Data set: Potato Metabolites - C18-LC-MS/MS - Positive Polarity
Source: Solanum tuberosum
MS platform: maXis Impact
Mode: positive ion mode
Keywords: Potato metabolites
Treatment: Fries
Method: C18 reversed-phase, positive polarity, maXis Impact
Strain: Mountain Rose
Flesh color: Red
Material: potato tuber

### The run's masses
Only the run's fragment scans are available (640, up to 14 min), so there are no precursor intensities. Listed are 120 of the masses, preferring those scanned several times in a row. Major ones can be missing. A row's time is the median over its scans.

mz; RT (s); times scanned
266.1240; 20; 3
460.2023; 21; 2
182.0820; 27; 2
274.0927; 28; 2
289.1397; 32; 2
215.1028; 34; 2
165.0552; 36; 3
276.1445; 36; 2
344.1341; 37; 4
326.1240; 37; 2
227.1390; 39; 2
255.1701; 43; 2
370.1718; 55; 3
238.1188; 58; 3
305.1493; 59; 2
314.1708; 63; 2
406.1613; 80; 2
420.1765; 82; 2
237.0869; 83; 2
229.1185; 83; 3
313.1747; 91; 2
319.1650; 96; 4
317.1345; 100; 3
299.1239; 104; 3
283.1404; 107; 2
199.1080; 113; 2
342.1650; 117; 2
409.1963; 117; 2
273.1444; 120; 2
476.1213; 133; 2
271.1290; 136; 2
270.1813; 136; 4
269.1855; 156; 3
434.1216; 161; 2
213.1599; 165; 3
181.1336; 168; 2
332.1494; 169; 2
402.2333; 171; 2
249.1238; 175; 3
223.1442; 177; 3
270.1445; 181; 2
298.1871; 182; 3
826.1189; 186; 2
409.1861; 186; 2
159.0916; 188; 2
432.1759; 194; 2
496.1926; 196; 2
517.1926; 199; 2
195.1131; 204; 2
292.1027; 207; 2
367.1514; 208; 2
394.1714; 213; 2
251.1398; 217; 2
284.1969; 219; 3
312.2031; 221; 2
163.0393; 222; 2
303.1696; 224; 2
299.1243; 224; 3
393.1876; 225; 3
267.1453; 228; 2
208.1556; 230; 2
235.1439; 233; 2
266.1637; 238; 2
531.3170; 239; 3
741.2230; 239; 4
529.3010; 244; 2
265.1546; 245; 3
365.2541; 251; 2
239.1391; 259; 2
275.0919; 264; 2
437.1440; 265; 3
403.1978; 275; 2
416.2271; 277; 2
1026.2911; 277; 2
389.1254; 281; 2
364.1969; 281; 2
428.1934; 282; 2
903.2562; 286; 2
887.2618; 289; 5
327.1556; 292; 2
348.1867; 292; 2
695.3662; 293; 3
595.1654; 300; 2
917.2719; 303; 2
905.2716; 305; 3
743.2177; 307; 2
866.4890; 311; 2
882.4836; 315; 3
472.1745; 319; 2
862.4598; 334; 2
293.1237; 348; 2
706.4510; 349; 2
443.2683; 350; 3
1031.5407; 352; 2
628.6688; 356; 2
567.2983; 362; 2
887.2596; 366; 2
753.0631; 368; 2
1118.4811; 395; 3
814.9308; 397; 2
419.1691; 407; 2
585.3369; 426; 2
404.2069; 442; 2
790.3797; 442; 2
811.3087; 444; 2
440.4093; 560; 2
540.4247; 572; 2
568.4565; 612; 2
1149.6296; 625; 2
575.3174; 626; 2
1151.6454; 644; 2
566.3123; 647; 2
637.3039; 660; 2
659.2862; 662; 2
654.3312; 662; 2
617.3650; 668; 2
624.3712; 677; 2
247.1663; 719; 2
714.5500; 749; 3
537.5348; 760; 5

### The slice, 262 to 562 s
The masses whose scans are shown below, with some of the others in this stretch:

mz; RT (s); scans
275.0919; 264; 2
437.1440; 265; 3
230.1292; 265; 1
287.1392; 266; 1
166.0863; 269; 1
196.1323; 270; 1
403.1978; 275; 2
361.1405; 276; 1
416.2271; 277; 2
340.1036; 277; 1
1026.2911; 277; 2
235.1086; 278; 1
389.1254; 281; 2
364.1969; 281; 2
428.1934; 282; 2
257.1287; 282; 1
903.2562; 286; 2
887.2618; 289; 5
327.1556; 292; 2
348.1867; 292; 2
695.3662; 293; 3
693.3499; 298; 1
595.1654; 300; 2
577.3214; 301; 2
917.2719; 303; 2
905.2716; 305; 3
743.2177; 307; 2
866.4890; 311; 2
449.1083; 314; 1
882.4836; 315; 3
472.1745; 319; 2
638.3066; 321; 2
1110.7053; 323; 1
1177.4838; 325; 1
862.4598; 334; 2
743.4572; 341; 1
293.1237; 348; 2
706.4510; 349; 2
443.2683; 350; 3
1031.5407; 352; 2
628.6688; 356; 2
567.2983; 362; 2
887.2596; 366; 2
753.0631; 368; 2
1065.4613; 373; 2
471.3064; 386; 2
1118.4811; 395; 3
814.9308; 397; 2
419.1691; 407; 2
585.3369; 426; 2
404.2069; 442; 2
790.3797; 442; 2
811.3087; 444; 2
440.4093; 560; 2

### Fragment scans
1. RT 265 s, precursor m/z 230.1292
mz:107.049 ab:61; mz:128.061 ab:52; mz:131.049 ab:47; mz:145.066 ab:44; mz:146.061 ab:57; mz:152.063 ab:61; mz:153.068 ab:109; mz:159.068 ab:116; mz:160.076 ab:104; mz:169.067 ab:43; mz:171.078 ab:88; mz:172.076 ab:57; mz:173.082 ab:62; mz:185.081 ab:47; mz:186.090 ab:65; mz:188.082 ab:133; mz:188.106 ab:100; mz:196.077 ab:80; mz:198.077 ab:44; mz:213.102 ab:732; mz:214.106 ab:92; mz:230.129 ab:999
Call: C13H16N3O+; most likely C13H15N3O as [M+H]+. No structure assigned. (p = 0.94).
Assigned peaks: 230.129: precursor; 213.102: C13H13N2O+; 188.106: C12H14NO+; 188.082: C10H10N3O+; 186.090: C12H12NO+; 172.076: C11H10NO+; 171.078: C10H9N3+•; 160.076: C10H10NO+; 159.068: C10H9NO+•; 146.061: C9H8NO+; 145.066: C10H9O+; 131.049: C9H7O+; 107.049: C7H7O+

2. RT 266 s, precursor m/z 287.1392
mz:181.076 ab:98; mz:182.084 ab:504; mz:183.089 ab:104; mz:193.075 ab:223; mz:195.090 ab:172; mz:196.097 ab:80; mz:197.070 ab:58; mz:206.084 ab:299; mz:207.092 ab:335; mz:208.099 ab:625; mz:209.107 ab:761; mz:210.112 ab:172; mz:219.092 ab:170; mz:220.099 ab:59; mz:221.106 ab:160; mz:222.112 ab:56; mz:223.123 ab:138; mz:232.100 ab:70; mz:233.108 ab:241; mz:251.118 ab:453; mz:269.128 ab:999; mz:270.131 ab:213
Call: C16H19N2O3+; most likely C16H18N2O3 as [M+H]+. No structure assigned. (p = 0.99).
Chance of each structure for C16H18N2O3 [M+H]+: 5-(9H-pyrido[3,4-b]indol-1-yl)pentane-1,2,5-triol, OCC(O)CCC(O)c1nccc2c1[nH]c1ccccc12 (in silico) 0.07; CC(C(O)CO)C(O)c1nccc2c1[nH]c1ccccc12 (in silico) 0.05; OCC(O)C(O)CCc1nccc2c1[nH]c1ccccc12 (in silico) 0.03; something else 0.85
Assigned peaks: 269.128: C16H17N2O2+; 251.118: C16H15N2O+; 233.108: C16H13N2+; 223.123: C15H15N2+; 222.112: C12H16NO3+; 221.106: C15H13N2+; 219.092: C15H11N2+; 209.107: C14H13N2+; 208.099: C14H12N2+•; 207.092: C14H11N2+; 206.084: C14H10N2+•; 197.070: C12H9N2O+; 196.097: C10H14NO3+; 195.090: C13H11N2+; 193.075: C13H9N2+; 182.084: C12H10N2+•; 181.076: C12H9N2+

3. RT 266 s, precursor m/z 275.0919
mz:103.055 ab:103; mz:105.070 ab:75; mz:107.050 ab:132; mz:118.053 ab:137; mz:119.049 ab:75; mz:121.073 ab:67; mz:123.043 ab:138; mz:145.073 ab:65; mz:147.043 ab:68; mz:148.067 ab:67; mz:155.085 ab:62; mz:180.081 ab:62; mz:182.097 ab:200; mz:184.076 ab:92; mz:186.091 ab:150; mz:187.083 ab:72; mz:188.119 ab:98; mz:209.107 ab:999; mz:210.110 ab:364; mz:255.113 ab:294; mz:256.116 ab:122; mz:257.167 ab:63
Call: Composition C15H15O5+; not identified further. This scan alone may not settle the call. Some main peaks are unassigned, so the spectrum may be mixed.

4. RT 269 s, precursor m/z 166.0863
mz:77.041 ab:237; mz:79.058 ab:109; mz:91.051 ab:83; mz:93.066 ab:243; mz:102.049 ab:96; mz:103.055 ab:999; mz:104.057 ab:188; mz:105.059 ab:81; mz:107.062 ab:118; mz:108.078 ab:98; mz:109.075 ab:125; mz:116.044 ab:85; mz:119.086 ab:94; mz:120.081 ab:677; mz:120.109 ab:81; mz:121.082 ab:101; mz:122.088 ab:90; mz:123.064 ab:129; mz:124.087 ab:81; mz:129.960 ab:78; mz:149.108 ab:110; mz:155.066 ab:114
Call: C9H12NO2+; most likely C9H11NO2 as [M+H]+. No structure assigned. (p = 0.90).
Chance of each structure for C9H11NO2 [M+H]+: Phenylalanine, NC(Cc1ccccc1)C(=O)O 0.26; something else 0.74
Assigned peaks: 120.081: C8H10N+; 103.055: C8H7+

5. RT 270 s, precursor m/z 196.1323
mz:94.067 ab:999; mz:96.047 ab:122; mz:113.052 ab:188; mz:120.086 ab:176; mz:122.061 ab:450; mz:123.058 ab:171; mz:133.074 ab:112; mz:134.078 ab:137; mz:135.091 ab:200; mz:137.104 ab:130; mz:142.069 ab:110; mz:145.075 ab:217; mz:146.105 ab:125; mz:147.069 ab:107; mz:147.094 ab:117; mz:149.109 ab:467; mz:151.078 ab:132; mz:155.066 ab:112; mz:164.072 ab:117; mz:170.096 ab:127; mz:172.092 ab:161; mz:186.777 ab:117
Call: Best ion formula, uncertain: C11H18NO2+. Some main peaks are unassigned, so the spectrum may be mixed.

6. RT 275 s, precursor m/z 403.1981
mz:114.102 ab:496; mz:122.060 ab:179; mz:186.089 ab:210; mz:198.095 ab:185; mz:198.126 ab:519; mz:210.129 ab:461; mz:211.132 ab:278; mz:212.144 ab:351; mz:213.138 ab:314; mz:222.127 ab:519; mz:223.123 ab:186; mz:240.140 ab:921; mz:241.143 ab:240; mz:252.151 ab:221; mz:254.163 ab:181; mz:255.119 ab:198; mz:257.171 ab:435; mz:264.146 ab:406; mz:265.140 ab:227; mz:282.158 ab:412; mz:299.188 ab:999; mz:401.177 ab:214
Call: Formula candidates: C20H27N4O5+ 0.25.

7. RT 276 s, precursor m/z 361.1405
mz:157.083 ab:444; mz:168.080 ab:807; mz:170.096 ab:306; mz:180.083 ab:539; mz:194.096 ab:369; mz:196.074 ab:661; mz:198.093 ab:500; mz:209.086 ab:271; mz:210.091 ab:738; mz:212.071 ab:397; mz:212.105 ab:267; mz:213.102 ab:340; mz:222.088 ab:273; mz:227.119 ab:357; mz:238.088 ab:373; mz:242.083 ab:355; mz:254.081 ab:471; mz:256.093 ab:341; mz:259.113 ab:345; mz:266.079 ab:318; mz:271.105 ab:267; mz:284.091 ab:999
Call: C18H21N2O6+; most likely C18H20N2O6 as [M+H]+. No structure assigned. (p = 0.90).
Assigned peaks: 284.091: C16H14NO4+; 271.105: C12H17NO6+•; 266.079: C16H12NO3+; 256.093: C12H16O6+•; 254.081: C15H12NO3+; 242.083: C17H10N2+•; 227.119: C14H15N2O+; 222.088: C12H14O4+•; 213.102: C13H13N2O+; 212.105: C11H16O4+•; 212.071: C13H10NO2+; 210.091: C14H12NO+; 196.074: C10H12O4+•; 194.096: C14H12N+; 170.096: C12H12N+; 168.080: C12H10N+

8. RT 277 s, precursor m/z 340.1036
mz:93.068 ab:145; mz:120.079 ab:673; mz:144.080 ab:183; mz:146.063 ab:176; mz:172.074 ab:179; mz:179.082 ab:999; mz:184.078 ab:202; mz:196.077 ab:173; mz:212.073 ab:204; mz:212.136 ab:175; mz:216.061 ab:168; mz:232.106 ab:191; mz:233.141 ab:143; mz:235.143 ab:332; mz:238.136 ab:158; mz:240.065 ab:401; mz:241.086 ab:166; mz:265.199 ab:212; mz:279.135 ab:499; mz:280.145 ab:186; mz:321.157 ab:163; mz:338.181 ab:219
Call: Best ion formula, uncertain: C15H18NO8+. This scan alone may not settle the call. Some main peaks are unassigned, so the spectrum may be mixed.

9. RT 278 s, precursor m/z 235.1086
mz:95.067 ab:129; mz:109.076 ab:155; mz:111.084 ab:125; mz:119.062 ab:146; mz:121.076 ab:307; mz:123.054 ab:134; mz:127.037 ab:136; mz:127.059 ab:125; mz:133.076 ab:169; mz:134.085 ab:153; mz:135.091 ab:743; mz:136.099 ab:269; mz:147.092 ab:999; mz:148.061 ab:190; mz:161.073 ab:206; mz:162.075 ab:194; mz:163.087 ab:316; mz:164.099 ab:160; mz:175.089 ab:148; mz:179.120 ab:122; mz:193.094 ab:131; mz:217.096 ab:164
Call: C12H15N2O3+; most likely C12H14N2O3 as [M+H]+. No structure assigned. (p = 0.75).
Assigned peaks: 217.096: C12H13N2O2+; 163.087: C9H11N2O+; 147.092: C9H11N2+; 136.099: C8H12N2+•; 135.091: C8H11N2+; 133.076: C8H9N2+; 123.054: C6H7N2O+; 121.076: C7H9N2+; 109.076: C6H9N2+

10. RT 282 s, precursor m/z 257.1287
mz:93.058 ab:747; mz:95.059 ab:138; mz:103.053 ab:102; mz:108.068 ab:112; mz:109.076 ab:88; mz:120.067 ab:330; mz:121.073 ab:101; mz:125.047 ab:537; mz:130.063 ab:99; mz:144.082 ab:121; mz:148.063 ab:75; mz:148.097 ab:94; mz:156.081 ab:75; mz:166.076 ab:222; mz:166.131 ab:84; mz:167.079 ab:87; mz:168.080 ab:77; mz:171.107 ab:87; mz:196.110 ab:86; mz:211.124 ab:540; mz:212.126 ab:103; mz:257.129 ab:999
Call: Composition C15H17N2O2+; not identified further. (p = 0.97).
Assigned peaks: 257.129: precursor; 211.124: C14H15N2+; 196.110: C14H14N+; 168.080: C12H10N+; 156.081: C11H10N+; 148.063: C8H8N2O+•; 144.082: C10H10N+; 125.047: C6H7NO2+•; 109.076: C6H9N2+; 108.068: C6H8N2+•; 95.059: C5H7N2+; 93.058: C6H7N+•

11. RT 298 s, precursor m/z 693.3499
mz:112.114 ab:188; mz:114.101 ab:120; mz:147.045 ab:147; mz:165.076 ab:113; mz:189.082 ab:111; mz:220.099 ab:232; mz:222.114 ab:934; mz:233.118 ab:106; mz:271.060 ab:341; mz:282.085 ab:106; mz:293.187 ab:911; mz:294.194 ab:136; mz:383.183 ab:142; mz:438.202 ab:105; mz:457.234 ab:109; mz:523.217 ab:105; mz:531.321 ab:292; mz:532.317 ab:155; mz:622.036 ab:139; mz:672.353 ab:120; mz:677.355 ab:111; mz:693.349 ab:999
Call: Best ion formula, uncertain: C37H49N4O9+. (p = 0.58).
Chance of each structure for C37H48N4O9 [M+H]+: O=C(C=Cc1ccc(O)c(O)c1)NCCCN(CCCCNCCCNC(=O)CCc1ccc(O)c(O)c1)C(=O)CCc1ccc(O)c(O)c1 0.21; Jaspamide P, COC1(CC2C(=O)NC(c3ccc(O)cc3)CC(=O)OC(C)CC(C)C=C(C)CC(C)C(=O)NC(C)C(=O)N2C)OC(=O)Nc2ccccc21 0.03; something else 0.76
Assigned peaks: 693.349: precursor; 532.317: C32H42N3O4+; 523.217: C27H31N4O7+; 438.202: C24H28N3O5+; 293.187: C16H25N2O3+; 282.085: C12H14N2O6+•; 233.118: C14H17O3+; 222.114: C12H16NO3+; 220.099: C15H12N2+•

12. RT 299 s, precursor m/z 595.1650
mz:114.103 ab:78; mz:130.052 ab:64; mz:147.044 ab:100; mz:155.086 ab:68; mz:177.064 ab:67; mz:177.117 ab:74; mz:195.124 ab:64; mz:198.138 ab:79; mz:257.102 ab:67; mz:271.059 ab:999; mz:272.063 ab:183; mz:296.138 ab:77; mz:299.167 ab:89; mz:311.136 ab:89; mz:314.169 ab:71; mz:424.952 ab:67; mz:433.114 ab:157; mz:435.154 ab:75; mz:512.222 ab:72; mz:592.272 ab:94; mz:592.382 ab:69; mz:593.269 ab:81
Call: Composition C27H31O15+; not identified further. (p = 0.99).
Assigned peaks: 433.114: C21H21O10+; 271.059: C15H11O5+; 257.102: C12H17O6+; 195.124: C8H19O5+; 155.086: C12H11+; 147.044: C9H7O2+

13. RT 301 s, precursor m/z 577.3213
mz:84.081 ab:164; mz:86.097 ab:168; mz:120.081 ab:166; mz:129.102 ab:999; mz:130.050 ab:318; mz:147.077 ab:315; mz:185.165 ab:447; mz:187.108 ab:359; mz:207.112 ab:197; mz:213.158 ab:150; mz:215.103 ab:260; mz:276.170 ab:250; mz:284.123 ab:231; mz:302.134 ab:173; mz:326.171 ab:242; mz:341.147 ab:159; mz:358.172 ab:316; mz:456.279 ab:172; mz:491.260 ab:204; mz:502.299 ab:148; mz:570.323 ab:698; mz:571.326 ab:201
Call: By mass alone: 130.050 C5H8NO3+, 120.081 C8H10N+, 86.097 C5H12N+, 84.081 C5H10N+. Commonly read as 120.081 (phenylalanine immonium), 86.097 (leucine or isoleucine immonium), 84.081 (lysine or pipecolate immonium), though other structures fit.

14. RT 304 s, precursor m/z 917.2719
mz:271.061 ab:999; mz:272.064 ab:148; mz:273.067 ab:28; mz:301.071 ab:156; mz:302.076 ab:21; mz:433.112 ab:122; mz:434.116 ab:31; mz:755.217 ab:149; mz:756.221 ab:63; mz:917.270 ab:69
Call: C43H49O22+; most likely C43H49O22 as [M]+. No structure assigned. (p = 0.86).
Chance of each structure for C43H49O22 [M]+: Pelargonidin 3-(4'''-feruloylrutinoside)-5-glucoside, COc1cc(C=CC(=O)OC2C(C)OC(OCC3OC(Oc4cc5c(OC6OC(CO)C(O)C(O)C6O)cc(O)cc5[o+]c4-c4ccc(O)cc4)C(O)C(O)C3O)C(O)C2O)ccc1O 0.27; something else 0.73
Assigned peaks: 917.270: precursor; 755.217: C37H39O17+; 433.112: C21H21O10+; 301.071: C16H13O6+; 271.061: C15H11O5+

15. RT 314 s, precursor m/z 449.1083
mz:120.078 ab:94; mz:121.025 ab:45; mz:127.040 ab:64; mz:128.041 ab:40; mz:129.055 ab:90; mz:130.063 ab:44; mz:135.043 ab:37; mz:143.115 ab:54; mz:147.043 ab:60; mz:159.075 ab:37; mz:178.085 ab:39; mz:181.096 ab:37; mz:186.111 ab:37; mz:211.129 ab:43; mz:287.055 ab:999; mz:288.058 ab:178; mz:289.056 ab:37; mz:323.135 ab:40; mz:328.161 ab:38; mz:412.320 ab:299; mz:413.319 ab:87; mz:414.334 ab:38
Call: Composition C21H21O11+; not identified further. (p = 1.00). Likely class: Flavonoids.
Assigned peaks: 287.055: C15H11O6+; 147.043: C9H7O2+; 129.055: C6H9O3+

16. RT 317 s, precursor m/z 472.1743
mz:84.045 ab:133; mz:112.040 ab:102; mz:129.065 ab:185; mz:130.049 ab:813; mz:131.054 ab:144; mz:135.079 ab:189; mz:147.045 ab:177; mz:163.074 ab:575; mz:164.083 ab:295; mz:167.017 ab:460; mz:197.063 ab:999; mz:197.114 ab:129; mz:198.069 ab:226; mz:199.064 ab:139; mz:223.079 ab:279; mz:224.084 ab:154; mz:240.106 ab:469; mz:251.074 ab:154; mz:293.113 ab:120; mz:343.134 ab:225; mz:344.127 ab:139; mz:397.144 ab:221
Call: C20H30N3O8S+; most likely C20H29N3O8S as [M+H]+. No structure assigned. (p = 0.94). Likely class: Carboxylic acids and derivatives.
Chance of each structure for C20H29N3O8S [M+H]+: CC(C)(C)c1cc(O)c(SCC(NC(=O)CCC(N)C(=O)O)C(=O)NCC(=O)O)cc1O 0.11; something else 0.89
Assigned peaks: 397.144: C18H25N2O6S+; 344.127: C14H22N3O5S+; 293.113: C14H17N2O5+; 251.074: C13H15O3S+; 224.084: C10H14N3OS+; 223.079: C12H15O2S+; 199.064: C6H15O5S+; 197.114: C6H17N2O5+; 197.063: C10H13O2S+; 164.083: C8H10N3O+; 163.074: C8H9N3O+•; 147.045: C9H7O2+; 135.079: C9H11O+; 130.049: C5H8NO3+; 129.065: C5H9N2O2+; 112.040: C5H6NO2+; 84.045: C4H6NO+

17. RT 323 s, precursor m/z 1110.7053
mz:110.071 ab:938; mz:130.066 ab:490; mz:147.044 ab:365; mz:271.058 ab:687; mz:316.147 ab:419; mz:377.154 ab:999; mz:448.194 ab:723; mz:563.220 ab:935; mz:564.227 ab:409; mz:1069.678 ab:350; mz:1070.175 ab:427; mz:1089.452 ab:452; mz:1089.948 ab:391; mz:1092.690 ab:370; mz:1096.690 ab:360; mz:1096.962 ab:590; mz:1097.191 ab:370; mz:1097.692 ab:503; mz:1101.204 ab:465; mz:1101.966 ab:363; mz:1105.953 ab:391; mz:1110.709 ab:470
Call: Precursor loses H2O to 1092.690. By mass alone: 130.066 C9H8N+. Commonly read as 130.066 (indole methylene), though other structures fit.

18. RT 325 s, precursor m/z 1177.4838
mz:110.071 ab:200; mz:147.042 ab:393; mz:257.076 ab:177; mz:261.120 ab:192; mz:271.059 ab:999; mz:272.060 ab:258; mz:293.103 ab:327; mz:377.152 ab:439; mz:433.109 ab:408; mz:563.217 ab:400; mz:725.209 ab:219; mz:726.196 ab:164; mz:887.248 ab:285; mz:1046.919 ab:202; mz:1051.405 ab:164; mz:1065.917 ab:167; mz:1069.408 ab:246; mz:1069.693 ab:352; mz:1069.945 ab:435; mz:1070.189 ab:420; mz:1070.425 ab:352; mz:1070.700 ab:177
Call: No confident match or formula.

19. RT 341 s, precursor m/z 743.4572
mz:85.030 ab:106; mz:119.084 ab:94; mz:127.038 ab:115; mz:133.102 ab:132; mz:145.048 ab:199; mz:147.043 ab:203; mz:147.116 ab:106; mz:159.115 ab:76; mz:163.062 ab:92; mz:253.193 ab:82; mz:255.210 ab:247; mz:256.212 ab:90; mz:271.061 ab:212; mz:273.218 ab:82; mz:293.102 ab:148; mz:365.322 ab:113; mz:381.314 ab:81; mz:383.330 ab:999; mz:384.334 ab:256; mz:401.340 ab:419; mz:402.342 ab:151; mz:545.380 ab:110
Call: Composition C39H67O13+; not identified further. (p = 0.99).
Assigned peaks: 545.380: C33H53O6+; 401.340: C27H45O2+; 383.330: C27H43O+; 381.314: C27H41O+; 365.322: C27H41+; 293.102: C15H17O6+; 271.061: C15H11O5+; 255.210: C19H27+; 159.115: C12H15+; 147.116: C11H15+; 133.102: C10H13+; 127.038: C6H7O3+

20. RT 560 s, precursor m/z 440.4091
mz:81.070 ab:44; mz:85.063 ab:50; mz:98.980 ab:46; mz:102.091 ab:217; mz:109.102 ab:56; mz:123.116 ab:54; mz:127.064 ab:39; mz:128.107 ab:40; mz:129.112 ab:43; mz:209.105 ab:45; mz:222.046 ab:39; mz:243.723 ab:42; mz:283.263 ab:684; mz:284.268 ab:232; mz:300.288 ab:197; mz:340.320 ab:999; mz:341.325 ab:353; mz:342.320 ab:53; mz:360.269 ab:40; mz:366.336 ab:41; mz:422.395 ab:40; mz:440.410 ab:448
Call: C27H54NO3+; most likely C27H53NO3 as [M+H]+. No structure assigned. (p = 0.93). Likely class: Fatty Acyls.
Chance of each structure for C27H53NO3 [M+H]+: CCCCCCCCCCCCCCCC(=O)OCCN1C(C)(C)CC(O)CC1(C)C (in silico) 0.21; something else 0.79
Assigned peaks: 440.410: precursor; 366.336: C23H44NO2+; 340.320: C21H42NO2+; 300.288: C18H38NO2+; 283.263: C18H35O2+; 128.107: C7H14NO+; 123.116: C9H15+; 109.102: C8H13+; 102.091: C5H12NO+; 81.070: C6H9+

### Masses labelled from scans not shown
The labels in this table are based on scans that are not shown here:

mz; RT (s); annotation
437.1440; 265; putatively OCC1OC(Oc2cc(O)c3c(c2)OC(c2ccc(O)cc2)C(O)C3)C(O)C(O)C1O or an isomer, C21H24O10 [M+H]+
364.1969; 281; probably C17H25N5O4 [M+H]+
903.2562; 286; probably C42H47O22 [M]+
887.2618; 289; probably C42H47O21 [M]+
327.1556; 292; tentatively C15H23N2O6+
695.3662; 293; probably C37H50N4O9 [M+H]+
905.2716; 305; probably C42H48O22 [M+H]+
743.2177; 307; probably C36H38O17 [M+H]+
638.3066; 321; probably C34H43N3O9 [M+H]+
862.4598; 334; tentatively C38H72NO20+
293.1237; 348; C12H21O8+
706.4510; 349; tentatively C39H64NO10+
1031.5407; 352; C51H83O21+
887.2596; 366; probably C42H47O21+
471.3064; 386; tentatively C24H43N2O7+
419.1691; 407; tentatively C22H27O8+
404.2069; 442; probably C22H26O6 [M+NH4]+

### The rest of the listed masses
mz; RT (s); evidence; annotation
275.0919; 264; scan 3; probably C15H15O5+ (the spectrum may be mixed)
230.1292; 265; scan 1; probably C13H15N3O [M+H]+
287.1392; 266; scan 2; probably C16H18N2O3 [M+H]+
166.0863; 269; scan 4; probably C9H11NO2 [M+H]+
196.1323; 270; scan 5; tentatively C11H18NO2+ (the spectrum may be mixed)
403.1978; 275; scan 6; unknown
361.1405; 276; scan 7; probably C18H20N2O6 [M+H]+
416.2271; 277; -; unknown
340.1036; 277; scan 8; tentatively C15H18NO8+ (the spectrum may be mixed)
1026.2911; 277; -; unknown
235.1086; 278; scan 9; probably C12H14N2O3 [M+H]+
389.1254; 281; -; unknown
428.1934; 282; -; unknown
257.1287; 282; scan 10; C15H17N2O2+
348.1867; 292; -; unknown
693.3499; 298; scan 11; tentatively C37H49N4O9+
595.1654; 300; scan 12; C27H31O15+
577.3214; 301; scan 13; unknown
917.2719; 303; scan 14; probably C43H49O22 [M]+
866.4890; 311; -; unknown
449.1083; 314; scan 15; C21H21O11+
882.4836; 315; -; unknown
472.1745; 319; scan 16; probably C20H29N3O8S [M+H]+
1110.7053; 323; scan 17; unknown
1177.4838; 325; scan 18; unknown
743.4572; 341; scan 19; C39H67O13+
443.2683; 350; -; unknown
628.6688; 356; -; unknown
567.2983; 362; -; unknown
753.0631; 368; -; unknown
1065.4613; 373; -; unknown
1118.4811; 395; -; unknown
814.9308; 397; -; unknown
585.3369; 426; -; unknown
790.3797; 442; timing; probably [2M+NH4]+ of the molecule that gives 404.2069 (C22H26O6)
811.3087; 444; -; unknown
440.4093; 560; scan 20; probably C27H53NO3 [M+H]+

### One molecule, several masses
- At 442 s, 2 masses probably come from one molecule, C22H26O6: 404.2069 [M+NH4]+ and 790.3797 [2M+NH4]+.